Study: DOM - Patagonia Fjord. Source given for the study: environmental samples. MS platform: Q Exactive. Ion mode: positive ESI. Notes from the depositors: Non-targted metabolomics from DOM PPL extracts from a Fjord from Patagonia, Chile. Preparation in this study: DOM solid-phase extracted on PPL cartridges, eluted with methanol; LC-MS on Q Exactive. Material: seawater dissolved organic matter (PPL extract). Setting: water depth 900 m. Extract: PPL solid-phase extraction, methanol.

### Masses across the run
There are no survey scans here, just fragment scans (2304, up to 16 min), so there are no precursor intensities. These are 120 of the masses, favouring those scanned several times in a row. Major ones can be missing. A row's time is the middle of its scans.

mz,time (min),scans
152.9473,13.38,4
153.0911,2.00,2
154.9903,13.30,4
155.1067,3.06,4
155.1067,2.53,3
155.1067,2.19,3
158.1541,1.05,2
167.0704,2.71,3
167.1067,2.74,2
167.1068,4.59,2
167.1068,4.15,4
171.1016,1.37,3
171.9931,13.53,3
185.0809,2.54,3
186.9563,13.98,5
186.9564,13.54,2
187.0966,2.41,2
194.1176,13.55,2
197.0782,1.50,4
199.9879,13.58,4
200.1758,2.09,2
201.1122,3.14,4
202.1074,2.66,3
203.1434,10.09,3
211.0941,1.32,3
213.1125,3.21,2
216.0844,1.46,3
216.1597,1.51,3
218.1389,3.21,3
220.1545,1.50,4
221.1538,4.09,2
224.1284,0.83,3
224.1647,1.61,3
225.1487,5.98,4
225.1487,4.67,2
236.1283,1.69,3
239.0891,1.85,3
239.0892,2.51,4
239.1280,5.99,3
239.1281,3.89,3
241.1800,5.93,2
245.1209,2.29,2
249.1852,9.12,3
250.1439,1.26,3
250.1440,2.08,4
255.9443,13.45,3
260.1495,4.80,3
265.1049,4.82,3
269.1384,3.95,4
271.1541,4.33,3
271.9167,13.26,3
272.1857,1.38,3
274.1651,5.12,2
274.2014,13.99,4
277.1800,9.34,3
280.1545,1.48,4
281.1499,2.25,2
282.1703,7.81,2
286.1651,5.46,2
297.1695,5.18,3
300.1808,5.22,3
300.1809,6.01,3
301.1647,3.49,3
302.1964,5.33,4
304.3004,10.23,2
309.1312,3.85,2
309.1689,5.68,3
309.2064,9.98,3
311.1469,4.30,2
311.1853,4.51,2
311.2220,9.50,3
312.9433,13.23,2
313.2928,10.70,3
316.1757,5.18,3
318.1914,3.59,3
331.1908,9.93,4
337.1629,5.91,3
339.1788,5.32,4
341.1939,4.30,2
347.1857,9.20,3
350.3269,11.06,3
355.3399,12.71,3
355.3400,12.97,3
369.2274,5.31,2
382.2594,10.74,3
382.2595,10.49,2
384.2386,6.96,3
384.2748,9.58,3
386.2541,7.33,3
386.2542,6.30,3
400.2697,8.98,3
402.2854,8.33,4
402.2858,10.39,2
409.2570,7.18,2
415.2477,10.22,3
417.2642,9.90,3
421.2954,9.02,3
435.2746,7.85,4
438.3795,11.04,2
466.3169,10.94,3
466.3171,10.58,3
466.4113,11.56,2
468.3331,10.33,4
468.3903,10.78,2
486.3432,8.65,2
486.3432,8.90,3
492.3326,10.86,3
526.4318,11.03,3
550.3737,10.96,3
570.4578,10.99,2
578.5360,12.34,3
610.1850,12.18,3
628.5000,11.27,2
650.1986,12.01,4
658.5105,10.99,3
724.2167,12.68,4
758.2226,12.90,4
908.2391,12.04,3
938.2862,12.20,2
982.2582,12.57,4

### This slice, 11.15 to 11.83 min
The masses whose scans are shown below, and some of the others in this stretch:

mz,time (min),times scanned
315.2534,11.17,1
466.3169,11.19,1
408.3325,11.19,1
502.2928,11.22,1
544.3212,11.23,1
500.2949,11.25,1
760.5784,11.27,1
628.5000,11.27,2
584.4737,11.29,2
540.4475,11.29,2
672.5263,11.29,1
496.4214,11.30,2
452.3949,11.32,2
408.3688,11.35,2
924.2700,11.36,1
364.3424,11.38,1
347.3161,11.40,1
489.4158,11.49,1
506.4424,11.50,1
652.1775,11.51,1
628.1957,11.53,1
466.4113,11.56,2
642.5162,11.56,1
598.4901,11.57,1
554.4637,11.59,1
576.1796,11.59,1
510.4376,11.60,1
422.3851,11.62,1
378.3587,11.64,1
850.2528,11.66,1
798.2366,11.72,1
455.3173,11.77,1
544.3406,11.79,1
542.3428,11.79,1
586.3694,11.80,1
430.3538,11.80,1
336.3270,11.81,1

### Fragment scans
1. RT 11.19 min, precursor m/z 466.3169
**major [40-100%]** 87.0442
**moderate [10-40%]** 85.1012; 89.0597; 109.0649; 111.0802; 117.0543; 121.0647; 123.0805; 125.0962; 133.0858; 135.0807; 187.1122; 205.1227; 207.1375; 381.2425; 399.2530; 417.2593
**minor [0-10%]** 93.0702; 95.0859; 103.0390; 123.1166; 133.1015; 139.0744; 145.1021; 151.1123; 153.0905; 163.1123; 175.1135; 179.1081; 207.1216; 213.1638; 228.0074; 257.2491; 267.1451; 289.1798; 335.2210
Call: Likely formula C26H40O6 ([M+NH4]+, ion C26H44NO6+).
Assigned peaks:
85.1012: C6H13+
87.0442: C4H7O2+
93.0702: C7H9+
95.0859: C7H11+
103.0390: C4H7O3+
109.0649: C7H9O+
111.0802: C7H11O+
117.0543: C5H9O3+
123.1166: C9H15+
139.0744: C8H11O2+
151.1123: C10H15O+
153.0905: C9H13O2+
163.1123: C11H15O+
187.1122: C13H15O+
205.1227: C13H17O2+
207.1375: C13H19O2+
213.1638: C16H21+
289.1798: C18H25O3+
335.2210: C20H31O4+
381.2425: C25H33O3+
399.2530: C25H35O4+

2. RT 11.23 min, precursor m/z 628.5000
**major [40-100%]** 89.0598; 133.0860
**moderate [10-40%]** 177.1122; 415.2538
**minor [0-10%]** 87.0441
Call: [M+NH4]+ of C32H66O10; a weak lead is CCCCCCCCCCCCCCOCCOCCOCCOCCOCCOCCOCCOCCOCCO or something close to it. Likely class: Organooxygen compounds.
Assigned peaks:
87.0441: C4H7O2+
89.0598: C4H9O2+
177.1122: C8H17O4+
415.2538: C18H39O10+

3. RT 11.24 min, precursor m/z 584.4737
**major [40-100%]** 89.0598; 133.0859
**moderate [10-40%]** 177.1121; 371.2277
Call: [M+NH4]+ of C30H62O9; a weak lead is CCCCCCCCCCCCCCOCCOCCOCCOCCOCCOCCOCCOCCO or something close to it. Likely class: Organooxygen compounds.
Assigned peaks:
89.0598: C4H9O2+
177.1121: C8H17O4+
371.2277: C16H35O9+

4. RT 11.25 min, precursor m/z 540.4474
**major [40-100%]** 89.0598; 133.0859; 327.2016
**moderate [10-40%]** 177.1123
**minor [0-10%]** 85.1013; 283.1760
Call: [M+NH4]+ of C28H58O8; a weak lead is CCCCCCCCCCCCCCOCCOCCOCCOCCOCCOCCOCCO or something close to it. Likely class: Organooxygen compounds.
Assigned peaks:
85.1013: C6H13+
283.1760: C12H27O7+
327.2016: C14H31O8+

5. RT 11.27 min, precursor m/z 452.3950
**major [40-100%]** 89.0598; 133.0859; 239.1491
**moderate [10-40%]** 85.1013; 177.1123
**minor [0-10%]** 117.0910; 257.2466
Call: Likely CCCCCCCCCCCCCCOCCOCCOCCOCCOCCO or a close isomer (C24H50O6, [M+NH4]+).
Assigned peaks:
85.1013: C6H13+
117.0910: C6H13O2+
239.1491: C10H23O6+

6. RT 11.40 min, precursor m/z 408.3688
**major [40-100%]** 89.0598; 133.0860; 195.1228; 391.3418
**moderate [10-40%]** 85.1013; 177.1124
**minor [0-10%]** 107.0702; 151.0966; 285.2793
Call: [M+NH4]+ of C22H46O5; a weak lead is 2-[2-[2-(2-tetradecoxyethoxy)ethoxy]ethoxy]ethanol, CCCCCCCCCCCCCCOCCOCCOCCOCCO or something close to it. Likely class: Organooxygen compounds.
Assigned peaks:
85.1013: C6H13+
107.0702: C4H11O3+
151.0966: C6H15O4+
195.1228: C8H19O5+
391.3418: C22H47O5+ (NH3 lost)

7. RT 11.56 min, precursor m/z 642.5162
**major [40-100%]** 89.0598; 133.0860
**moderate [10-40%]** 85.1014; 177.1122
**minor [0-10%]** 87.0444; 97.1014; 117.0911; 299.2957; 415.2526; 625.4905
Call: [M+NH4]+ of C33H68O10; a weak lead is CCCCCCCCCCCCCCCOCCOCCOCCOCCOCCOCCOCCOCCOCCO or something close to it.
Assigned peaks:
85.1014: C6H13+
87.0444: C4H7O2+
89.0598: C4H9O2+
97.1014: C7H13+
117.0911: C6H13O2+
177.1122: C8H17O4+
299.2957: C19H39O2+
415.2526: C18H39O10+
625.4905: C33H69O10+ (NH3 lost)

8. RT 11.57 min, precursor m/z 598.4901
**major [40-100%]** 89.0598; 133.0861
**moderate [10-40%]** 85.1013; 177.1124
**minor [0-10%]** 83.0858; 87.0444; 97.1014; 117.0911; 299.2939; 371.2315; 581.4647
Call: [M+NH4]+ of C31H64O9; a weak lead is CCCCCCCCCCCCCCCOCCOCCOCCOCCOCCOCCOCCOCCO or something close to it. Likely class: Organooxygen compounds.
Assigned peaks:
83.0858: C6H11+
85.1013: C6H13+
87.0444: C4H7O2+
97.1014: C7H13+
117.0911: C6H13O2+
299.2939: C19H39O2+
581.4647: C31H65O9+ (NH3 lost)

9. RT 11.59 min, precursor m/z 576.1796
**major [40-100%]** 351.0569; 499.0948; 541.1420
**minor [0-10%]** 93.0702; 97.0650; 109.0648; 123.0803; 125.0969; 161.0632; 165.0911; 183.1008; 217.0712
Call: Neutral losses: H2O + NH3 to 541.1420. Fragments with one fitting formula: 109.0648 C7H9O+.

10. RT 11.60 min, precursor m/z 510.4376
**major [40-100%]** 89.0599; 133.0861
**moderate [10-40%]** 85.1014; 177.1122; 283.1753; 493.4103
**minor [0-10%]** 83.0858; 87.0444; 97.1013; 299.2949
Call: [M+NH4]+ of C27H56O7; a weak lead is CCCCCCCCCCCCCCCOCCOCCOCCOCCOCCOCCO or something close to it. Likely class: Organooxygen compounds.
Assigned peaks:
83.0858: C6H11+
85.1014: C6H13+
87.0444: C4H7O2+
97.1013: C7H13+
283.1753: C12H27O7+
493.4103: C27H57O7+ (NH3 lost)

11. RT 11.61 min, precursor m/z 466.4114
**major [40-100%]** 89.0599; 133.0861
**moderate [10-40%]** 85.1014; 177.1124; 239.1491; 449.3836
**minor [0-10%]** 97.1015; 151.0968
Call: [M+NH4]+ of C25H52O6; a weak lead is CCCCCCCCCCCCCCCOCCOCCOCCOCCOCCO or something close to it. Likely class: Organooxygen compounds.
Assigned peaks:
85.1014: C6H13+
97.1015: C7H13+
151.0968: C6H15O4+
239.1491: C10H23O6+
449.3836: C25H53O6+ (NH3 lost)

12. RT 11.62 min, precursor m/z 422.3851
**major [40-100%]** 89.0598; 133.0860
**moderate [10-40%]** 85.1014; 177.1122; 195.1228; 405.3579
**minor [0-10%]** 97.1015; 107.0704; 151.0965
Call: [M+NH4]+ of C23H48O5; a weak lead is 2-[2-[2-(2-pentadecoxyethoxy)ethoxy]ethoxy]ethanol, CCCCCCCCCCCCCCCOCCOCCOCCOCCO or something close to it. Likely class: Organooxygen compounds.
Assigned peaks:
85.1014: C6H13+
97.1015: C7H13+
107.0704: C4H11O3+
151.0965: C6H15O4+
195.1228: C8H19O5+
405.3579: C23H49O5+ (NH3 lost)

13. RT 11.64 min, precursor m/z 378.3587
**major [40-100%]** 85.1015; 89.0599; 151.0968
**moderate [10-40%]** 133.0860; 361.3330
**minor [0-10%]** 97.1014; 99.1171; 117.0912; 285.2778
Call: [M+NH4]+ of C21H44O4; a weak lead is 2-[2-(2-pentadecoxyethoxy)ethoxy]ethanol, CCCCCCCCCCCCCCCOCCOCCOCCO or something close to it. Likely class: Organooxygen compounds.
Assigned peaks:
85.1015: C6H13+
97.1014: C7H13+
99.1171: C7H15+
117.0912: C6H13O2+
151.0968: C6H15O4+
285.2778: C18H37O2+

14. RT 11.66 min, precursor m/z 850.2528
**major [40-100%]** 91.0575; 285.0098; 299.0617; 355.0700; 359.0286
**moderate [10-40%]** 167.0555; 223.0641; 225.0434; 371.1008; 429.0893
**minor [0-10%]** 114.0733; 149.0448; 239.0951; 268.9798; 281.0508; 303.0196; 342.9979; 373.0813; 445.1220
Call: Likely siloxane background ion.

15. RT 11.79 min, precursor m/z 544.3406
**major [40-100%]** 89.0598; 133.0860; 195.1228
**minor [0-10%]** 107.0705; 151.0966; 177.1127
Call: Ion formula probably C28H51NO7P+. This spectrum alone may not be enough to confirm it.
Assigned peaks:
107.0705: C4H11O3+
151.0966: C6H15O4+

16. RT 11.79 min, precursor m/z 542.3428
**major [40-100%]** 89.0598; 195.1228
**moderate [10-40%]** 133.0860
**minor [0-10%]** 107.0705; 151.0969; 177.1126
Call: Fragments with one fitting formula: 107.0705 C4H11O3+, 89.0598 C4H9O2+. Possible markers: 89.0598 (polyethylene glycol unit).

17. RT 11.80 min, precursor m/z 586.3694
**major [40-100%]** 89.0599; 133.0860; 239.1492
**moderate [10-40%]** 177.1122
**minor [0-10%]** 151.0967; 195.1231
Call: Ranked ion formulas (unconfirmed): C29H52N3O9+ 0.18. Fragments with one fitting formula: 151.0967 C6H15O4+, 89.0599 C4H9O2+. Possible markers: 89.0599 (polyethylene glycol unit).

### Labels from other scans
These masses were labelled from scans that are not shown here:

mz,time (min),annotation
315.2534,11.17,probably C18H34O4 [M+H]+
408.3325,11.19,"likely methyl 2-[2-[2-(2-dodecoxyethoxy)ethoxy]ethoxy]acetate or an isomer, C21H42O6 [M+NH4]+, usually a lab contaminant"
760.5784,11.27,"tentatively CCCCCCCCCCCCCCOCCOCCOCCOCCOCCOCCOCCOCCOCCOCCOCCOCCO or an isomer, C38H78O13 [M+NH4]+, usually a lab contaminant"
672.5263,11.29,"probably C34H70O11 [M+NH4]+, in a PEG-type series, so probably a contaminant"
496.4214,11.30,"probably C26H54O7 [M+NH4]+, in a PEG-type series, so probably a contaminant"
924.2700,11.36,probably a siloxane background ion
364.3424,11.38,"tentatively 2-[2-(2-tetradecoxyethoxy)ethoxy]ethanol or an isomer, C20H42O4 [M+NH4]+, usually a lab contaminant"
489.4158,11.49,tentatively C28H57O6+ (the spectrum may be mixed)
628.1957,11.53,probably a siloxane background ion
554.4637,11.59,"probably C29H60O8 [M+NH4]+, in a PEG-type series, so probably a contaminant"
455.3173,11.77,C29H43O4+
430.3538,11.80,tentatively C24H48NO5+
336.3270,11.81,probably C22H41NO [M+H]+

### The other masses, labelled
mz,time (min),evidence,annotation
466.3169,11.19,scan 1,probably C26H40O6 [M+NH4]+
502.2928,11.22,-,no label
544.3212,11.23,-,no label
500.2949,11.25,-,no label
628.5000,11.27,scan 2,"tentatively CCCCCCCCCCCCCCOCCOCCOCCOCCOCCOCCOCCOCCOCCO or an isomer, C32H66O10 [M+NH4]+, usually a lab contaminant"
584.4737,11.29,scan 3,"tentatively CCCCCCCCCCCCCCOCCOCCOCCOCCOCCOCCOCCOCCO or an isomer, C30H62O9 [M+NH4]+, usually a lab contaminant"
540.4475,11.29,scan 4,"tentatively CCCCCCCCCCCCCCOCCOCCOCCOCCOCCOCCOCCO or an isomer, C28H58O8 [M+NH4]+, usually a lab contaminant"
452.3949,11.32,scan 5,"likely CCCCCCCCCCCCCCOCCOCCOCCOCCOCCO or an isomer, C24H50O6 [M+NH4]+, usually a lab contaminant"
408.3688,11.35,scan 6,"tentatively 2-[2-[2-(2-tetradecoxyethoxy)ethoxy]ethoxy]ethanol or an isomer, C22H46O5 [M+NH4]+, usually a lab contaminant"
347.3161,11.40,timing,"probably [M+H]+ of the molecule that gives 364.3424 (tentatively 2-[2-(2-tetradecoxyethoxy)ethoxy]ethanol or an isomer), usually a lab contaminant"
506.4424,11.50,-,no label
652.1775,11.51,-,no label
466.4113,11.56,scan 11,"tentatively CCCCCCCCCCCCCCCOCCOCCOCCOCCOCCO or an isomer, C25H52O6 [M+NH4]+, usually a lab contaminant"
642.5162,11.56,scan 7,"tentatively CCCCCCCCCCCCCCCOCCOCCOCCOCCOCCOCCOCCOCCOCCO or an isomer, C33H68O10 [M+NH4]+, usually a lab contaminant"
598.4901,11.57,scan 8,"tentatively CCCCCCCCCCCCCCCOCCOCCOCCOCCOCCOCCOCCOCCO or an isomer, C31H64O9 [M+NH4]+, usually a lab contaminant"
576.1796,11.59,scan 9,no label
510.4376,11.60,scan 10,"tentatively CCCCCCCCCCCCCCCOCCOCCOCCOCCOCCOCCO or an isomer, C27H56O7 [M+NH4]+, usually a lab contaminant"
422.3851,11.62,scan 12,"tentatively 2-[2-[2-(2-pentadecoxyethoxy)ethoxy]ethoxy]ethanol or an isomer, C23H48O5 [M+NH4]+, usually a lab contaminant"
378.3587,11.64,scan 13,"tentatively 2-[2-(2-pentadecoxyethoxy)ethoxy]ethanol or an isomer, C21H44O4 [M+NH4]+, usually a lab contaminant"
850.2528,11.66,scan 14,probably a siloxane background ion
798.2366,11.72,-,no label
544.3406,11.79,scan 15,tentatively C28H51NO7P+
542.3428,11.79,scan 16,no label
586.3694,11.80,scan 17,no label

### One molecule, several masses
- At 11.38 min, 2 masses probably come from one molecule, tentatively 2-[2-(2-tetradecoxyethoxy)ethoxy]ethanol or an isomer (C20H42O4), usually a lab contaminant: 364.3424 [M+NH4]+ and 347.3161 [M+H]+.